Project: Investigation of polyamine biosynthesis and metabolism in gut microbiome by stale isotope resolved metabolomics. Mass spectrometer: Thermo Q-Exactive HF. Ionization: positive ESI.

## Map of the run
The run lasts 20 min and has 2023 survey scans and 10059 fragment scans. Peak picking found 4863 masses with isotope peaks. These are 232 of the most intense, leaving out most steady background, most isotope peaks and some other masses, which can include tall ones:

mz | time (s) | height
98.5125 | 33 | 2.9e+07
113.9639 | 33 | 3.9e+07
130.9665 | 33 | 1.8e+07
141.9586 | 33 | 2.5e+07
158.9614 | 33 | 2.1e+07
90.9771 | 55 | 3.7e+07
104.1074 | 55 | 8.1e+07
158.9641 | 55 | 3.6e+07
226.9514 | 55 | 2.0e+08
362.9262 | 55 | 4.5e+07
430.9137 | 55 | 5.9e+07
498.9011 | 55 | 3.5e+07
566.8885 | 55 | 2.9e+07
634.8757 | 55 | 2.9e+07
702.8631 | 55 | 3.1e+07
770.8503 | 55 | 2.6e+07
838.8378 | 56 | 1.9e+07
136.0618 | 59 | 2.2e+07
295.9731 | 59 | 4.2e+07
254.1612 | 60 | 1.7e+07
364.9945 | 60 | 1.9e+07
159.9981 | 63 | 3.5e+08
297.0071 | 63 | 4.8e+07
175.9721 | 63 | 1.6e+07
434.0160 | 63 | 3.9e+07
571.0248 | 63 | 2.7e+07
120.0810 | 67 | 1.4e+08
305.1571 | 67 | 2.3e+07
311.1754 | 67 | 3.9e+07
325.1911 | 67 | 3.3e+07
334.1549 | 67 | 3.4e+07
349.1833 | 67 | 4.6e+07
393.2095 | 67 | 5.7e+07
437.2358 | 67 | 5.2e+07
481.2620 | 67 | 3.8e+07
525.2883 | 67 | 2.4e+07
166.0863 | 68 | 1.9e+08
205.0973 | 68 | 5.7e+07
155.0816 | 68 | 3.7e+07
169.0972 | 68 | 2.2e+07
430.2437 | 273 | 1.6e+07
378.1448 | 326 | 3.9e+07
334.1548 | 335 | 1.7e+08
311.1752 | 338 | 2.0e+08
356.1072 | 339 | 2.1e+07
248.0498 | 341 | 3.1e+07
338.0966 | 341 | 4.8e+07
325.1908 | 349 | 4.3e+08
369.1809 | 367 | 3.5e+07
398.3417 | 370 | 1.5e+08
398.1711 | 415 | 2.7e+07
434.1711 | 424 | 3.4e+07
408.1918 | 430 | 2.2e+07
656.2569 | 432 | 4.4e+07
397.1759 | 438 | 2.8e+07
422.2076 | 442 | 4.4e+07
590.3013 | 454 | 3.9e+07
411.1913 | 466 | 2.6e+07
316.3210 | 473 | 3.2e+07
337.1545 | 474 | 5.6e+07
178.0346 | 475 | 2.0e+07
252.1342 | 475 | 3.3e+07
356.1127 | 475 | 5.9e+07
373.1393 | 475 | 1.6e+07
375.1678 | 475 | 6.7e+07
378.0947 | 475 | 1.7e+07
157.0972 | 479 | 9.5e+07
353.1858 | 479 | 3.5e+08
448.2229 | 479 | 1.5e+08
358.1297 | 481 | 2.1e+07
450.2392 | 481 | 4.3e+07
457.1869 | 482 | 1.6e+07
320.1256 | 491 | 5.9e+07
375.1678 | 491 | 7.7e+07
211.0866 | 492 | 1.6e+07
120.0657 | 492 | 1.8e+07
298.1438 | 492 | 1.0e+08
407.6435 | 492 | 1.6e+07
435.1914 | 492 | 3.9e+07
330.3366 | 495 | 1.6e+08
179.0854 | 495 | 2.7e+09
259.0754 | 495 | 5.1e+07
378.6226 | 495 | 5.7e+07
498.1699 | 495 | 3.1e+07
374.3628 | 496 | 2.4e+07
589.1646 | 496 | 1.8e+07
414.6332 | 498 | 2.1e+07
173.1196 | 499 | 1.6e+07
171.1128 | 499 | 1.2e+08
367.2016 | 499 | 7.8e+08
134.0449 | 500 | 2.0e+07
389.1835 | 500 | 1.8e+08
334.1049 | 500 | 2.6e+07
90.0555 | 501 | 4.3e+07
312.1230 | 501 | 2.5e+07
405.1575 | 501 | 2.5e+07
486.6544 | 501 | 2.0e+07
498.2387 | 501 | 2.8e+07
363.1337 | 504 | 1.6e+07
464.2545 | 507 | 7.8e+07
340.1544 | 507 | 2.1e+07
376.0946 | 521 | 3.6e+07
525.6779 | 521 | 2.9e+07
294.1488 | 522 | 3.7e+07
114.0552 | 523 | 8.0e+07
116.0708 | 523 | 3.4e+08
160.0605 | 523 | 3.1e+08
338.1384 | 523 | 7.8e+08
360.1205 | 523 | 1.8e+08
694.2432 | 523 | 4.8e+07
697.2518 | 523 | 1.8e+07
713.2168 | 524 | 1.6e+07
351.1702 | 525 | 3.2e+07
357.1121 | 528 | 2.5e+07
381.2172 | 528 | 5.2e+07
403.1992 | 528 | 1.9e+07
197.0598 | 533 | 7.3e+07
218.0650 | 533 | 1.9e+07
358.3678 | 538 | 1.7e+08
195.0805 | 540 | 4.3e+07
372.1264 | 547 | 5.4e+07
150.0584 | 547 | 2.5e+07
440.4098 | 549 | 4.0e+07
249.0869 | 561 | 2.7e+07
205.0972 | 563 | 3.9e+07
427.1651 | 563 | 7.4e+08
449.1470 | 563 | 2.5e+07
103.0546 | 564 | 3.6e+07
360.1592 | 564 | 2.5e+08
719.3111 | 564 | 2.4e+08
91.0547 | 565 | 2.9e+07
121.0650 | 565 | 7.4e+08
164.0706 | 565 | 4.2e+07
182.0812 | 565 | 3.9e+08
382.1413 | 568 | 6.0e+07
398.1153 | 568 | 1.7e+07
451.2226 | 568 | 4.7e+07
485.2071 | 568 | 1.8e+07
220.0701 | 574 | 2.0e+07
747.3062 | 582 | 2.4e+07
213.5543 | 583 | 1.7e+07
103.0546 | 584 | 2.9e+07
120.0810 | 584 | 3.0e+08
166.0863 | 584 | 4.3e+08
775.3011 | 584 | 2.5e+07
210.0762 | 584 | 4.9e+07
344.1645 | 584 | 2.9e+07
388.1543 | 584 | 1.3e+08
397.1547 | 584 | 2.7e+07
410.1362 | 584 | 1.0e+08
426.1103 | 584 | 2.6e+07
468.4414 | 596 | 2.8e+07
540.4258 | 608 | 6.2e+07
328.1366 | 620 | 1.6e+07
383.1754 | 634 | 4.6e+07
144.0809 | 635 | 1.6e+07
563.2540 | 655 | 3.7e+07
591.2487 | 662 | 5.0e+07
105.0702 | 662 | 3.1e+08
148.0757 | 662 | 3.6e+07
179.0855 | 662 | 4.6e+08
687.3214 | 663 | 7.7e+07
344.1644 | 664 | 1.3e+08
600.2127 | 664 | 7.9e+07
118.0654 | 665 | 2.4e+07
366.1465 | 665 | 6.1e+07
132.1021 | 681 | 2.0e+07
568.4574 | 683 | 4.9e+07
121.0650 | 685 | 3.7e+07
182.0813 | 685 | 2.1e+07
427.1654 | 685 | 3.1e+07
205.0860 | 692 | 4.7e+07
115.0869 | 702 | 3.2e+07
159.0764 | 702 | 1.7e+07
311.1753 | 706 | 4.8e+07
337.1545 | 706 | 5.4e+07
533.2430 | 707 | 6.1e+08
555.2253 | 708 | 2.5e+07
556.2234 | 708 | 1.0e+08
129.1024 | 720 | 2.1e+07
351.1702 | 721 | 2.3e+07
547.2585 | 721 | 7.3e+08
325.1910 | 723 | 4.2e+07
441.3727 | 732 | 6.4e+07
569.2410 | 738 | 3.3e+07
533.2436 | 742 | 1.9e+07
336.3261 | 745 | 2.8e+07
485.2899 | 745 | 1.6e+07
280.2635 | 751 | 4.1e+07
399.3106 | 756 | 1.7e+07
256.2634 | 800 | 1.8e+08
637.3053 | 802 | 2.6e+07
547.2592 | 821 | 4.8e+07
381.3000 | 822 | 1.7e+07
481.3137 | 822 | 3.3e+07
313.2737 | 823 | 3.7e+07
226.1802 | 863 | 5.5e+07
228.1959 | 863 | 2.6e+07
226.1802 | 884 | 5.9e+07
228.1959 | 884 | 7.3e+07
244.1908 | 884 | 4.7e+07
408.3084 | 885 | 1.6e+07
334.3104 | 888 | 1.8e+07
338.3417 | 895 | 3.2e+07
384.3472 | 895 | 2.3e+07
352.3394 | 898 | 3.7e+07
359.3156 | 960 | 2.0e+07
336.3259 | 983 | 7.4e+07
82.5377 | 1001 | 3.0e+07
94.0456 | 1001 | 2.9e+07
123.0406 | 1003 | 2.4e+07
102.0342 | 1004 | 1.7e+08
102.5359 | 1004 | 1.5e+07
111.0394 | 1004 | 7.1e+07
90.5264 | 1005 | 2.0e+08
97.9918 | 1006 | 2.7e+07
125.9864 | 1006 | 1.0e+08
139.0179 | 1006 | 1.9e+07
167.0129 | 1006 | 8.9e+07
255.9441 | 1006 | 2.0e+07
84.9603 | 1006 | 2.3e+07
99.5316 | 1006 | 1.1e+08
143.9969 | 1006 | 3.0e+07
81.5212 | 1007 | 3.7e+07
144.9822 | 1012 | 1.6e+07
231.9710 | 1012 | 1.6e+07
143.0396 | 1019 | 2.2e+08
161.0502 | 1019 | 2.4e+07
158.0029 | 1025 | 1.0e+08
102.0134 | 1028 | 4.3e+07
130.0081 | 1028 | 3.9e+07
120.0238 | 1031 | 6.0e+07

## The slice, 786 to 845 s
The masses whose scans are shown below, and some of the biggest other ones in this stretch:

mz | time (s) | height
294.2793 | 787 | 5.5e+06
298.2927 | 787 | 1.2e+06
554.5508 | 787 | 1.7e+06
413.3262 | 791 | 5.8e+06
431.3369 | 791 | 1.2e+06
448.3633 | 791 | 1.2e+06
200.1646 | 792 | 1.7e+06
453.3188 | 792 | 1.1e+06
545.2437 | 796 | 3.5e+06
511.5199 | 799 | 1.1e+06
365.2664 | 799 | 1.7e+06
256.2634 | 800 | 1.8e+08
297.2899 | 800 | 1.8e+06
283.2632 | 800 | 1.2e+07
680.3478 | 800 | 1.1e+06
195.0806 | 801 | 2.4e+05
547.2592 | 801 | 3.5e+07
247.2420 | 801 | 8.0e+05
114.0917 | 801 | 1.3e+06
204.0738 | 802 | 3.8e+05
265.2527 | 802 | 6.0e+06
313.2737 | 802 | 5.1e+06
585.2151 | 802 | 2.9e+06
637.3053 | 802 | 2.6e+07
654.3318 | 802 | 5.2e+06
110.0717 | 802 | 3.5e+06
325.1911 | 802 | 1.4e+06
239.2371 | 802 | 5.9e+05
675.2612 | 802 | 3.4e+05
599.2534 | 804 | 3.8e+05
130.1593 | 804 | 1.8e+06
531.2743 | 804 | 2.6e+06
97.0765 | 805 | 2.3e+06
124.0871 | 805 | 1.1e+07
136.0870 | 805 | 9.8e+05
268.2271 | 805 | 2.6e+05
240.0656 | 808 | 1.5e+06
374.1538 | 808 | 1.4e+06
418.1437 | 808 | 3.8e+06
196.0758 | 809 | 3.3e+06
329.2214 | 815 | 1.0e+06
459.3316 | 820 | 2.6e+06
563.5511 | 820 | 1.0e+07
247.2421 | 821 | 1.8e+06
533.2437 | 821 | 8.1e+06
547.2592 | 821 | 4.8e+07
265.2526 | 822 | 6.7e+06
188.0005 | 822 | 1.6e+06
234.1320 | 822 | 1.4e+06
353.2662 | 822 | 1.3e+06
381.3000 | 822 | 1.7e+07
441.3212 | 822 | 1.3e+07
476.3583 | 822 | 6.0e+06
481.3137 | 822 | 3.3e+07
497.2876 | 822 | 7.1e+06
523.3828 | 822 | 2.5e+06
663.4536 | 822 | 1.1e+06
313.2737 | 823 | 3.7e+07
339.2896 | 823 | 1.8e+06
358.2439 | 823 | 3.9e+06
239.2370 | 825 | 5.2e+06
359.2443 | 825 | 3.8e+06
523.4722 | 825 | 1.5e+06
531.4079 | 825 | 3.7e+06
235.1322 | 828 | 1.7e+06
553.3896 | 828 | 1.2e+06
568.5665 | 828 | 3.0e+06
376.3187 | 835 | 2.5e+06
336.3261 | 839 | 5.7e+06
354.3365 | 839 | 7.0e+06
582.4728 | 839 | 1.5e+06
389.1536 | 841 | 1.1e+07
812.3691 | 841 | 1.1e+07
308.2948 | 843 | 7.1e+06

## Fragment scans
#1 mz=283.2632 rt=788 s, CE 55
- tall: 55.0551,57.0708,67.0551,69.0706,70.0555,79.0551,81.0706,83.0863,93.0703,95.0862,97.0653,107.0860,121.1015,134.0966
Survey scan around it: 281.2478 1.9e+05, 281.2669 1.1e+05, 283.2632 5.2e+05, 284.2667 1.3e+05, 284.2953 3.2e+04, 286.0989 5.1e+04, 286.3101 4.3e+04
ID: Ion C18H35O2+, likely [M+H]+ of C18H34O2; structure open.
Fragment ions: 121.1015 C9H13+; 107.0860 C8H11+; 97.0653 C6H9O+; 95.0862 C7H11+; 93.0703 C7H9+; 83.0863 C6H11+; 81.0706 C6H9+; 79.0551 C6H7+; 69.0706 C5H9+; 67.0551 C5H7+; 57.0708 C4H9+; 55.0551 C4H7+

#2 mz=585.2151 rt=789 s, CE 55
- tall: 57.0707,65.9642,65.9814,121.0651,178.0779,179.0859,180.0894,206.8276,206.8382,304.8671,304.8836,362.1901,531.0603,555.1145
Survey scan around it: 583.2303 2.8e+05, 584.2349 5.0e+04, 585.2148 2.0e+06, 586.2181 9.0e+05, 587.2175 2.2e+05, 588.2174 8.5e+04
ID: Best ion formula, uncertain: C35H34KN2O4+. Another ion of the same compound would help confirm this.

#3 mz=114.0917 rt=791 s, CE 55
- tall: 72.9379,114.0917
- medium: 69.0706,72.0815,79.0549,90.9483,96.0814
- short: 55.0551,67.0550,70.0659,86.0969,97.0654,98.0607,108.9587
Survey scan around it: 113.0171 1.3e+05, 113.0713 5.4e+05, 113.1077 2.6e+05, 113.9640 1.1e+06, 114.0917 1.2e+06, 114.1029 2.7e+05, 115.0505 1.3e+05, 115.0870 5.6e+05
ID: Ion C6H12NO+, likely [M+H]+ of C6H11NO; structure open. The spectrum may be mixed.
Fragment ions: 114.0917 precursor; 98.0607 C5H8NO+ loss of CH4; 97.0654 C6H9O+ loss of NH3; 96.0814 C6H10N+ loss of H2O; 86.0969 C5H12N+ loss of CO; 79.0549 C6H7+ loss of H2O + NH3; 72.0815 C4H10N+ loss of C2H2O; 70.0659 C4H8N+ loss of C2H4O; 69.0706 C5H9+ loss of CH3NO; 67.0550 C5H7+ loss of CH5NO; 55.0551 C4H7+ loss of C2H5NO
Chance of each structure: 0.12 Caprolactam, OC1=NCCCCC1 as [M+H]+; 0.04 Aminocaproic acid, NCCCCCC(=O)O as [M+H-H2O]+; 0.04 Leucine, CC(C)CC(N)C(=O)O as [M+H-H2O]+; 0.03 3-iminohexan-2-one, CCCC(=N)C(C)=O as [M+H]+; 0.77 something else

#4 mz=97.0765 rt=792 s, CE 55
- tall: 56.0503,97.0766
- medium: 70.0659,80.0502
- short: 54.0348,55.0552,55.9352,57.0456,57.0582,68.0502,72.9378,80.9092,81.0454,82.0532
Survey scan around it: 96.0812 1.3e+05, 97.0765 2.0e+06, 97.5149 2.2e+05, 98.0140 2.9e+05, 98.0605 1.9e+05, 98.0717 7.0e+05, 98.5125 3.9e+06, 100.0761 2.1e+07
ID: The ion is C5H9N2+.
Fragment ions: 97.0766 precursor; 81.0454 C4H5N2+ loss of CH4; 80.0502 C5H6N+ loss of NH3; 70.0659 C4H8N+ loss of HCN; 68.0502 C4H6N+ loss of CH3N; 57.0456 C2H5N2+ loss of C3H4; 56.0503 C3H6N+ loss of C2H3N; 55.0552 C4H7+ loss of CH2N2; 54.0348 C3H4N+ loss of C2H5N

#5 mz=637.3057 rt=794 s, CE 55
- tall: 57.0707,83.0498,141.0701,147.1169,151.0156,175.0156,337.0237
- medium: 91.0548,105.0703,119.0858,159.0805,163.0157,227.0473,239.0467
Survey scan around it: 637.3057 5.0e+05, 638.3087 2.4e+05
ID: Best ion formula, uncertain: C33H51O8P2+.
Fragment ions: 239.0467 C11H12O4P+; 227.0473 C10H12O4P+; 175.0156 C6H8O4P+; 163.0157 C5H8O4P+; 159.0805 C11H11O+; 151.0156 C4H8O4P+; 147.1169 C11H15+; 141.0701 C11H9+; 119.0858 C9H11+; 105.0703 C8H9+; 91.0548 C7H7+; 83.0498 C5H7O+; 57.0707 C4H9+
Chance of each structure for C33H50O8P2 [M+H]+: 0.49 CC(C)(C)c1ccc(OP2(=O)OCC3(CO2)COP(=O)(Oc2ccc(C(C)(C)C)cc2C(C)(C)C)OC3)c(C(C)(C)C)c1; 0.51 something else

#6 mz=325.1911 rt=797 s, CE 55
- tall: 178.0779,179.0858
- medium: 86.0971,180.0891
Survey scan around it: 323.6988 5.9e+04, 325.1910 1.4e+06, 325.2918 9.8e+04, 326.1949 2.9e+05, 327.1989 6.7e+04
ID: The ion is C20H25N2O2+.
Fragment ions: 179.0858 C14H11+; 178.0779 C14H10+•; 86.0971 C5H12N+

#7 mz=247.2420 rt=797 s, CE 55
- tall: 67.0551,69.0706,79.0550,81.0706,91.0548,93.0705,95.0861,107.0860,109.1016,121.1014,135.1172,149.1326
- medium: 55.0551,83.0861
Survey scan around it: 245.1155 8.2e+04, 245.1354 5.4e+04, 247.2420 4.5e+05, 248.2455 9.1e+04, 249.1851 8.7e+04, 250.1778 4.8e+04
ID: The ion is C18H31+.
Fragment ions: 149.1326 C11H17+ loss of C7H14; 135.1172 C10H15+; 121.1014 C9H13+; 109.1016 C8H13+; 107.0860 C8H11+; 95.0861 C7H11+; 93.0705 C7H9+; 91.0548 C7H7+; 83.0861 C6H11+; 81.0706 C6H9+; 79.0550 C6H7+; 69.0706 C5H9+; 67.0551 C5H7+; 55.0551 C4H7+

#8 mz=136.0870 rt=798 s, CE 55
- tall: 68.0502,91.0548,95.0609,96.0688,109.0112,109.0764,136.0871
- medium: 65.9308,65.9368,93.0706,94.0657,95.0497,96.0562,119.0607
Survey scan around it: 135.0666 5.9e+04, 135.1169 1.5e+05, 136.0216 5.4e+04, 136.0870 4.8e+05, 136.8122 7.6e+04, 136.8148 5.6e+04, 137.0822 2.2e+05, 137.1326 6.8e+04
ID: The ion is C7H10N3+.
Fragment ions: 136.0871 precursor; 119.0607 C7H7N2+ loss of NH3; 109.0764 C6H9N2+ loss of HCN; 96.0562 C4H6N3+ loss of C3H4; 95.0609 C5H7N2+ loss of C2H3N; 94.0657 C6H8N+ loss of CH2N2; 68.0502 C4H6N+ loss of C3H4N2

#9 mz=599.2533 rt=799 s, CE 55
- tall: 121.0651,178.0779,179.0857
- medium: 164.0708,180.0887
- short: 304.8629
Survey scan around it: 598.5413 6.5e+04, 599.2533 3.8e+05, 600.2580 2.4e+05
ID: Best ion formula, uncertain: C38H35N2O5+.
Fragment ions: 179.0857 C14H11+; 178.0779 C14H10+•; 164.0708 C9H10NO2+; 121.0651 C8H9O+
Chance of each structure for C38H31NO5 [M+NH4]+: 0.13 O=C(NCCc1ccc(OC(=O)OCC2c3ccccc3-c3ccccc32)cc1)OCC1c2ccccc2-c2ccccc21 (in silico); 0.87 something else

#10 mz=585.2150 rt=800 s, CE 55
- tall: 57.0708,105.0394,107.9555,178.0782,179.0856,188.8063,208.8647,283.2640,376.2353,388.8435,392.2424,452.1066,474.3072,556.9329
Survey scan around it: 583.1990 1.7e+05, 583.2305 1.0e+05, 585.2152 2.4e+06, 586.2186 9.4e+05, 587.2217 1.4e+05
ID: Best ion formula, uncertain: C35H34KN2O4+. Another ion of the same compound would help confirm this. Much of the strong signal is not assigned to this ion.

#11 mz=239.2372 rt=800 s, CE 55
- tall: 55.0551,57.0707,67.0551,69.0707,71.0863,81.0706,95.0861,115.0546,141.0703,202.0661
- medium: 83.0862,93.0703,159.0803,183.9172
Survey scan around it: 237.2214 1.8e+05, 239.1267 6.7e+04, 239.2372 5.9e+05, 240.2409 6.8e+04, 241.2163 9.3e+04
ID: The ion is C16H31O+.
Fragment ions: 95.0861 C7H11+; 93.0703 C7H9+; 83.0862 C6H11+; 81.0706 C6H9+; 71.0863 C5H11+; 69.0707 C5H9+; 67.0551 C5H7+; 57.0707 C4H9+; 55.0551 C4H7+
Chance of each structure for C16H32O2 [M+H-H2O]+: 0.13 Palmitic acid, CCCCCCCCCCCCCCCC(=O)O; 0.07 CCCCCCCCCCCC(=O)CCC(C)O (in silico); 0.07 1-hydroxyhexadecan-4-one, CCCCCCCCCCCCC(=O)CCCO; 0.06 1-hydroxyhexadecan-5-one, CCCCCCCCCCCC(=O)CCCCO; 0.03 CCCCCCCCCCCCC(=O)CC(C)O (in silico); 0.64 something else

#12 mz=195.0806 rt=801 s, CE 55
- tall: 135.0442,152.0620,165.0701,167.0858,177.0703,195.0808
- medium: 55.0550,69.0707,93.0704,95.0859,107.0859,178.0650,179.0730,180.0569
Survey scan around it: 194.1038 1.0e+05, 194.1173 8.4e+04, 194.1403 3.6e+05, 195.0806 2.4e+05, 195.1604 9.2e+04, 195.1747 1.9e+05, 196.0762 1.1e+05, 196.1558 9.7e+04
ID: Ion C14H11O+, likely [M+H]+ of C14H10O; structure open. The spectrum may be mixed.
Fragment ions: 195.0808 precursor; 180.0569 C13H8O+•; 177.0703 C14H9+ loss of H2O; 167.0858 C13H11+ loss of CO; 165.0701 C13H9+ loss of CH2O; 152.0620 C12H8+•
Chance of each structure for C14H10O [M+H]+: 0.06 9-phenanthrol, Oc1cc2ccccc2c2ccccc12; 0.04 9,10-epoxy-9,10-dihydrophenanthrene, c1ccc2c(c1)-c1ccccc1C1OC21; 0.03 1-Hydroxyphenanthrene, Oc1cccc2c1ccc1ccccc12; 0.87 something else

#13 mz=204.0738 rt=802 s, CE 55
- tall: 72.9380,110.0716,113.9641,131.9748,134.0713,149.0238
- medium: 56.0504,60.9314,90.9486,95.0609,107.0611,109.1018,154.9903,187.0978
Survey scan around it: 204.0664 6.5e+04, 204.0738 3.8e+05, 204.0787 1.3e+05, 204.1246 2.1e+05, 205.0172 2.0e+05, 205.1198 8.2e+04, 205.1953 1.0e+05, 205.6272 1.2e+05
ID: Low-mass fragments fit 134.0713 C7H8N3+, 110.0716 C5H8N3+, 107.0611 C6H7N2+, 95.0609 C5H7N2+. Commonly read as 110.0716 (histidine immonium), though other structures fit. The spectrum may be mixed.

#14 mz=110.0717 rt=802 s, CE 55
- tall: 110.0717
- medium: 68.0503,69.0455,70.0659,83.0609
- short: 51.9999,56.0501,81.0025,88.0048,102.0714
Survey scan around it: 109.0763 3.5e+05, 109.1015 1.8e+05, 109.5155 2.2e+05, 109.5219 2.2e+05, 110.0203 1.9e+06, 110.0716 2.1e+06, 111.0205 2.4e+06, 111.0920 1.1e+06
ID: The ion is C5H8N3+.
Fragment ions: 110.0717 precursor; 83.0609 C4H7N2+ loss of HCN; 70.0659 C4H8N+ loss of CN2; 69.0455 C3H5N2+ loss of C2H3N; 68.0503 C4H6N+ loss of CH2N2; 56.0501 C3H6N+ loss of C2H2N2

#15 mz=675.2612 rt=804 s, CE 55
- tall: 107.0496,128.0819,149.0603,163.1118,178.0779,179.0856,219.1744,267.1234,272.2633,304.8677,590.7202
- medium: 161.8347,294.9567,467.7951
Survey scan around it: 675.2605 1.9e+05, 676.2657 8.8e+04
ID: Elutes with scan 5, and the two masses fit one molecule, C33H50O8P2, as [M+H]+ there and [M+K]+ here. The ion is then C33H50KO8P2+.
Fragment ions: 267.1234 C14H19O5+; 219.1744 C15H23O+; 179.0856 C14H11+; 178.0779 C14H10+•; 163.1118 C11H15O+; 149.0603 C9H9O2+; 107.0496 C7H7O+

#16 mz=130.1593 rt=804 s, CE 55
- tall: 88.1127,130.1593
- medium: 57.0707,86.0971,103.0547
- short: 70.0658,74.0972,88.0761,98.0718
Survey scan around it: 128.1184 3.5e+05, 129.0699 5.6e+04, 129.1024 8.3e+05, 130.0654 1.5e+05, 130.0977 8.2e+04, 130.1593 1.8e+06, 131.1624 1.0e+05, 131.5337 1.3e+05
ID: The ion is C8H20N+. Likely class: Organonitrogen compounds.
Fragment ions: 130.1593 precursor; 88.1127 C5H14N+ loss of C3H6; 86.0971 C5H12N+ loss of C3H8; 74.0972 C4H12N+ loss of C4H8; 57.0707 C4H9+ loss of C4H11N

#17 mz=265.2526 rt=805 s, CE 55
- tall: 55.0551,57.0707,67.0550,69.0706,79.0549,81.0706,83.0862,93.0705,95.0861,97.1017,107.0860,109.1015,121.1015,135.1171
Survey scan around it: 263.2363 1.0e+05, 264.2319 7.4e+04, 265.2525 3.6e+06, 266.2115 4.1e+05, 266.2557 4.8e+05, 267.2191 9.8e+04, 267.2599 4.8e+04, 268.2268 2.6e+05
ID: Ion C18H33O+, likely [M+H-H2O]+ of C18H34O2; structure open.
Fragment ions: 135.1171 C10H15+; 121.1015 C9H13+; 109.1015 C8H13+; 107.0860 C8H11+; 97.1017 C7H13+; 95.0861 C7H11+; 93.0705 C7H9+; 83.0862 C6H11+; 81.0706 C6H9+; 79.0549 C6H7+; 69.0706 C5H9+; 67.0550 C5H7+; 57.0707 C4H9+; 55.0551 C4H7+

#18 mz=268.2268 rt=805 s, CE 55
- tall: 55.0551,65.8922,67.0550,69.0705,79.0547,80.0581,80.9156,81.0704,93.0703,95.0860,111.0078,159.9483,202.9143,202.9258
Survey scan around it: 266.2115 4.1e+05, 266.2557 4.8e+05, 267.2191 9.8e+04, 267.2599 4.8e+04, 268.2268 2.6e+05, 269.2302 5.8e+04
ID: Best ion formula, uncertain: C16H30NO2+.
Fragment ions: 95.0860 C7H11+; 93.0703 C7H9+; 81.0704 C6H9+; 79.0547 C6H7+; 69.0705 C5H9+; 67.0550 C5H7+; 55.0551 C4H7+

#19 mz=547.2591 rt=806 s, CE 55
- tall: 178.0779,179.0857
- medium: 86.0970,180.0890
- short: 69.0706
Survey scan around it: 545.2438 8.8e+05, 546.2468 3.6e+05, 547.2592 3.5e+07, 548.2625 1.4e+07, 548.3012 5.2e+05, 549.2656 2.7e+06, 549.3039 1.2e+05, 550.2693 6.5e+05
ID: Best ion formula, uncertain: C35H35N2O4+.
Fragment ions: 179.0857 C14H11+; 178.0779 C14H10+•; 86.0970 C5H12N+; 69.0706 C5H9+

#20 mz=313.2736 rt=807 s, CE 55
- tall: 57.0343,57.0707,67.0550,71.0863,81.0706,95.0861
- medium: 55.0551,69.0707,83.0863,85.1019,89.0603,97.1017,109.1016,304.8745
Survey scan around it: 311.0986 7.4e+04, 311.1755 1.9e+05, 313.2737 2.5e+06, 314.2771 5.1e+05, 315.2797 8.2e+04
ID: A weak lead: MG 16:0, C19H38O4, [M+H-H2O]+.
Fragment ions: 109.1016 C8H13+; 97.1017 C7H13+; 95.0861 C7H11+; 85.1019 C6H13+; 83.0863 C6H11+; 81.0706 C6H9+; 71.0863 C5H11+; 69.0707 C5H9+; 67.0550 C5H7+; 57.0707 C4H9+; 57.0343 C3H5O+; 55.0551 C4H7+

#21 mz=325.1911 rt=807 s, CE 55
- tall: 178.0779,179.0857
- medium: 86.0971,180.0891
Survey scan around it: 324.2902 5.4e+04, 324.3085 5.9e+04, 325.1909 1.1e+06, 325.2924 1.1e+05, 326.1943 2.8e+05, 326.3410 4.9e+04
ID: The ion is C20H25N2O2+. Likely class: Fluorenes.
Fragment ions: 179.0857 C14H11+; 178.0779 C14H10+•; 86.0971 C5H12N+

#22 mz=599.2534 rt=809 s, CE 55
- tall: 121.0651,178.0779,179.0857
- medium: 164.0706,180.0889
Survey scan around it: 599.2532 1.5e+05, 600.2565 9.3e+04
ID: Best ion formula, uncertain: C38H35N2O5+.
Fragment ions: 179.0857 C14H11+; 178.0779 C14H10+•; 164.0706 C9H10NO2+; 121.0651 C8H9O+
Chance of each structure for C38H31NO5 [M+NH4]+: 0.13 O=C(NCCc1ccc(OC(=O)OCC2c3ccccc3-c3ccccc32)cc1)OCC1c2ccccc2-c2ccccc21 (in silico); 0.87 something else

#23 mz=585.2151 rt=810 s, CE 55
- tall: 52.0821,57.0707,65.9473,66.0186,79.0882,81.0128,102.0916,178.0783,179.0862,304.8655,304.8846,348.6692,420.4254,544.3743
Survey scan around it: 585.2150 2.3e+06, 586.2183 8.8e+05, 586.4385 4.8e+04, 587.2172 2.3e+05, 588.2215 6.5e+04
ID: Best ion formula, uncertain: C35H34KN2O4+. Another ion of the same compound would help confirm this. Much of the strong signal is not assigned to this ion.

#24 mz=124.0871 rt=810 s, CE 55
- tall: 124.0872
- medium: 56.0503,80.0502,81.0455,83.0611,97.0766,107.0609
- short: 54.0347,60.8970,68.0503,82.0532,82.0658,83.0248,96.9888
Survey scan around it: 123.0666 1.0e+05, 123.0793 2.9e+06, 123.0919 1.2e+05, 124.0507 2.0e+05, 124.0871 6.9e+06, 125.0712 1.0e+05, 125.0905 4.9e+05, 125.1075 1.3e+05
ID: The ion is C6H10N3+.
Fragment ions: 124.0872 precursor; 107.0609 C6H7N2+ loss of NH3; 97.0766 C5H9N2+ loss of HCN; 83.0611 C4H7N2+ loss of C2H3N; 82.0658 C5H8N+ loss of CH2N2; 81.0455 C4H5N2+ loss of C2H5N; 80.0502 C5H6N+ loss of CH4N2; 68.0503 C4H6N+ loss of C2H4N2; 56.0503 C3H6N+ loss of C3H4N2; 54.0347 C3H4N+ loss of C3H6N2

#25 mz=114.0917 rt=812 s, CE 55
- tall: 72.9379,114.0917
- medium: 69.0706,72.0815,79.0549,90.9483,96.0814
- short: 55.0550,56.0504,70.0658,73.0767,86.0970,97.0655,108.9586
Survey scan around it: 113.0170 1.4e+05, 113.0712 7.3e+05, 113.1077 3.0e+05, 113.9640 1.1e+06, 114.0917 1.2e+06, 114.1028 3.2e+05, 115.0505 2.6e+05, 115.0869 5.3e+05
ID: The ion is C6H12NO+. The spectrum may be mixed.
Fragment ions: 114.0917 precursor; 97.0655 C6H9O+ loss of NH3; 96.0814 C6H10N+ loss of H2O; 86.0970 C5H12N+ loss of CO; 79.0549 C6H7+ loss of H2O + NH3; 72.0815 C4H10N+ loss of C2H2O; 70.0658 C4H8N+ loss of C2H4O; 69.0706 C5H9+ loss of CH3NO; 56.0504 C3H6N+ loss of C3H6O; 55.0550 C4H7+ loss of C2H5NO

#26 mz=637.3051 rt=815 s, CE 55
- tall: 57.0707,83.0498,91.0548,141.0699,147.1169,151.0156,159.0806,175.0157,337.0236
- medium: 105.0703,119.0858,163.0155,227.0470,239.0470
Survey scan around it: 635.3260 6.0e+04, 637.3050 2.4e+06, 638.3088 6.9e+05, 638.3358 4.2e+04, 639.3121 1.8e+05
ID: Best ion formula, uncertain: C33H51O8P2+.
Fragment ions: 239.0470 C11H12O4P+; 227.0470 C10H12O4P+; 175.0157 C6H8O4P+; 163.0155 C5H8O4P+; 159.0806 C11H11O+; 151.0156 C4H8O4P+; 147.1169 C11H15+; 141.0699 C11H9+; 119.0858 C9H11+; 105.0703 C8H9+; 91.0548 C7H7+; 83.0498 C5H7O+; 57.0707 C4H9+
Chance of each structure for C33H50O8P2 [M+H]+: 0.49 CC(C)(C)c1ccc(OP2(=O)OCC3(CO2)COP(=O)(Oc2ccc(C(C)(C)C)cc2C(C)(C)C)OC3)c(C(C)(C)C)c1; 0.51 something else

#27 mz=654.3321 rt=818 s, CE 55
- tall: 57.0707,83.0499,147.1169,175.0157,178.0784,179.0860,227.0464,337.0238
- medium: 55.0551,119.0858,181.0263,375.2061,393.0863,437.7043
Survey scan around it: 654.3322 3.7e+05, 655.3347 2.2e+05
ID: This mass peaks at the same time as that of scan 5, and together they fit one molecule, C33H50O8P2, as [M+H]+ there and [M+NH4]+ here. The ion is then C33H54NO8P2+.
Fragment ions: 375.2061 C21H29NO5+•; 181.0263 C5H10O5P+; 179.0860 C14H11+; 175.0157 C6H8O4P+; 147.1169 C11H15+; 119.0858 C9H11+; 83.0499 C5H7O+; 57.0707 C4H9+; 55.0551 C4H7+

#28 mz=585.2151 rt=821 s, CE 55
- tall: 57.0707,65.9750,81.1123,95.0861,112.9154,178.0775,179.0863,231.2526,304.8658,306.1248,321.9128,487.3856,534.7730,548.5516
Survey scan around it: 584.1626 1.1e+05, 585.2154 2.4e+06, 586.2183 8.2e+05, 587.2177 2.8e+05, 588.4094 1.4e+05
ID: Best ion formula, uncertain: C35H34KN2O4+. Another ion of the same compound would help confirm this. Much of the strong signal is not assigned to this ion.

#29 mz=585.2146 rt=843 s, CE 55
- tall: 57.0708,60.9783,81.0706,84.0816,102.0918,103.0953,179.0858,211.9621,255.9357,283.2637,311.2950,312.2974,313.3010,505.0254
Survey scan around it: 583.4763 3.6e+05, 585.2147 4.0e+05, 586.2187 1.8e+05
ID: Best ion formula, uncertain: C35H34KN2O4+. Another ion of the same compound would help confirm this. Much of the strong signal is not assigned to this ion.

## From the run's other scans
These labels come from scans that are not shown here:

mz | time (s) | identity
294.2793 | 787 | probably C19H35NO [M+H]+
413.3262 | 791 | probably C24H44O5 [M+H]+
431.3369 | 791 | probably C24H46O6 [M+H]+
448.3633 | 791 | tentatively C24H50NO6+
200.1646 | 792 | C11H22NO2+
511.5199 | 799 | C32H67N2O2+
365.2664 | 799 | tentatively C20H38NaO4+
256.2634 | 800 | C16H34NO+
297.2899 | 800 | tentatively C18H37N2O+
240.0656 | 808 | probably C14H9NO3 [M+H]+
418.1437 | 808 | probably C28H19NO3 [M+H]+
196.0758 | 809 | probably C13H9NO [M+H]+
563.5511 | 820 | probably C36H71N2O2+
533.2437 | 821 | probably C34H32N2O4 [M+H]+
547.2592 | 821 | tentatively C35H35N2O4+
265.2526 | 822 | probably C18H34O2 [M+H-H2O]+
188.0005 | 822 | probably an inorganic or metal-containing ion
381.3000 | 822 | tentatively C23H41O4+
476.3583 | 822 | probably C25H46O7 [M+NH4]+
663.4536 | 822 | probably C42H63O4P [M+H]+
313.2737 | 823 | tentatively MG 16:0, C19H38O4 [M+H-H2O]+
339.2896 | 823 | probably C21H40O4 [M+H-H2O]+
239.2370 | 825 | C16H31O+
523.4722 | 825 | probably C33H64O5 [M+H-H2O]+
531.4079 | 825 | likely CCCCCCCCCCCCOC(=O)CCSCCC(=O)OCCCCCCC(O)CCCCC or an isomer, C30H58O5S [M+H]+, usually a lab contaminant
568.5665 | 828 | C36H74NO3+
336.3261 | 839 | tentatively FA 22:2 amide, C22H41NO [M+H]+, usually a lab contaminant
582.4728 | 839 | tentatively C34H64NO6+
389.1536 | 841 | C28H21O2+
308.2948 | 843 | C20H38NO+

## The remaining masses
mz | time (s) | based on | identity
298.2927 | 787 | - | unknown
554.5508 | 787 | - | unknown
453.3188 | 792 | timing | probably [M+Na]+ of the molecule that gives 431.3369 (C24H46O6)
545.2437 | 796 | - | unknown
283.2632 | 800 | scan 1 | probably C18H34O2 [M+H]+
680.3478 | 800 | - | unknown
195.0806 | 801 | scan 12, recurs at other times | probably C14H10O [M+H]+ (the spectrum may be mixed) (perhaps background, or a peak's tail)
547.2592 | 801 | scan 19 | tentatively C35H35N2O4+
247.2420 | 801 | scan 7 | C18H31+
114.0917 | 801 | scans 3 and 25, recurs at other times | probably C6H11NO [M+H]+ (the spectrum may be mixed) (perhaps background, or a peak's tail)
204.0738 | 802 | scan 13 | unknown
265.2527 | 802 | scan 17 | probably C18H34O2 [M+H-H2O]+
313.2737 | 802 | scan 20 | tentatively MG 16:0, C19H38O4 [M+H-H2O]+
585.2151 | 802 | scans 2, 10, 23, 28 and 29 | tentatively C35H34KN2O4+
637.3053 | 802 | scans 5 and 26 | tentatively C33H51O8P2+, which with 654.3318 and 675.2612 fits [M+H]+ of C33H50O8P2
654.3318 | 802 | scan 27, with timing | probably [M+NH4]+ of the molecule that gives 637.3053 (tentatively C33H50O8P2)
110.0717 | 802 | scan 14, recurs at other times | C5H8N3+ (perhaps background, or a peak's tail)
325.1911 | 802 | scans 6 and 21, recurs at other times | C20H25N2O2+ (perhaps background, or a peak's tail)
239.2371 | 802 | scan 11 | C16H31O+
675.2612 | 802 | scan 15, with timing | probably [M+K]+ of the molecule that gives 637.3053 (tentatively C33H50O8P2)
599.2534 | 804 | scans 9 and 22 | tentatively C38H35N2O5+
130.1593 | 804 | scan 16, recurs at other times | C8H20N+ (perhaps background, or a peak's tail)
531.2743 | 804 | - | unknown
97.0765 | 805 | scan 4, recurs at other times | C5H9N2+ (perhaps background, or a peak's tail)
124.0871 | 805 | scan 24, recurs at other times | C6H10N3+ (perhaps background, or a peak's tail)
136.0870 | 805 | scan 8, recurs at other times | C7H10N3+ (perhaps background, or a peak's tail)
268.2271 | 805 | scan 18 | tentatively C16H30NO2+
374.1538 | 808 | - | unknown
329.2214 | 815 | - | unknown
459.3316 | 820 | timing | probably [M+H]+ of the molecule that gives 476.3583 (C25H46O7)
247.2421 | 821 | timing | probably [M+H-2H2O]+ of the molecule that gives 265.2526 (C18H34O2)
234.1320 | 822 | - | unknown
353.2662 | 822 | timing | probably [M+Na]+ of the molecule that gives 313.2737 (tentatively MG 16:0)
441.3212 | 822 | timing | probably [M+H-H2O]+ of the molecule that gives 476.3583 (C25H46O7)
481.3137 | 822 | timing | probably [M+Na]+ of the molecule that gives 476.3583 (C25H46O7)
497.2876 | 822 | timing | probably [M+K]+ of the molecule that gives 476.3583 (C25H46O7)
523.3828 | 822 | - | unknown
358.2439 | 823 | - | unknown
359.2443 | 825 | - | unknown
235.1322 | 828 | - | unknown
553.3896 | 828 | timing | probably [M+Na]+ of the molecule that gives 531.4079 (likely CCCCCCCCCCCCOC(=O)CCSCCC(=O)OCCCCCCC(O)CCCCC or an isomer), usually a lab contaminant
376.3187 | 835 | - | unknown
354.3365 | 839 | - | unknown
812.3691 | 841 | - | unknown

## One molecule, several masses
- At 791 s, 2 masses probably come from one molecule, C24H46O6: 431.3369 [M+H]+ and 453.3188 [M+Na]+.
- At 802 s, 3 masses probably come from one molecule, C33H50O8P2: 637.3053 [M+H]+, 654.3318 [M+NH4]+ and 675.2612 [M+K]+.
- At 822 s, 2 masses probably come from one molecule, C18H34O2: 265.2526 [M+H-H2O]+ and 247.2421 [M+H-2H2O]+.
- At 822 s, 5 masses probably come from one molecule, C25H46O7: 476.3583 [M+NH4]+, 459.3316 [M+H]+, 481.3137 [M+Na]+, 497.2876 [M+K]+ and 441.3212 [M+H-H2O]+.
- At 823 s, 2 masses probably come from one molecule, tentatively MG 16:0 (C19H38O4): 313.2737 [M+H-H2O]+ and 353.2662 [M+Na]+.
- At 825 s, 2 masses probably come from one molecule, likely CCCCCCCCCCCCOC(=O)CCSCCC(=O)OCCCCCCC(O)CCCCC or an isomer (C30H58O5S), usually a lab contaminant: 531.4079 [M+H]+ and 553.3896 [M+Na]+.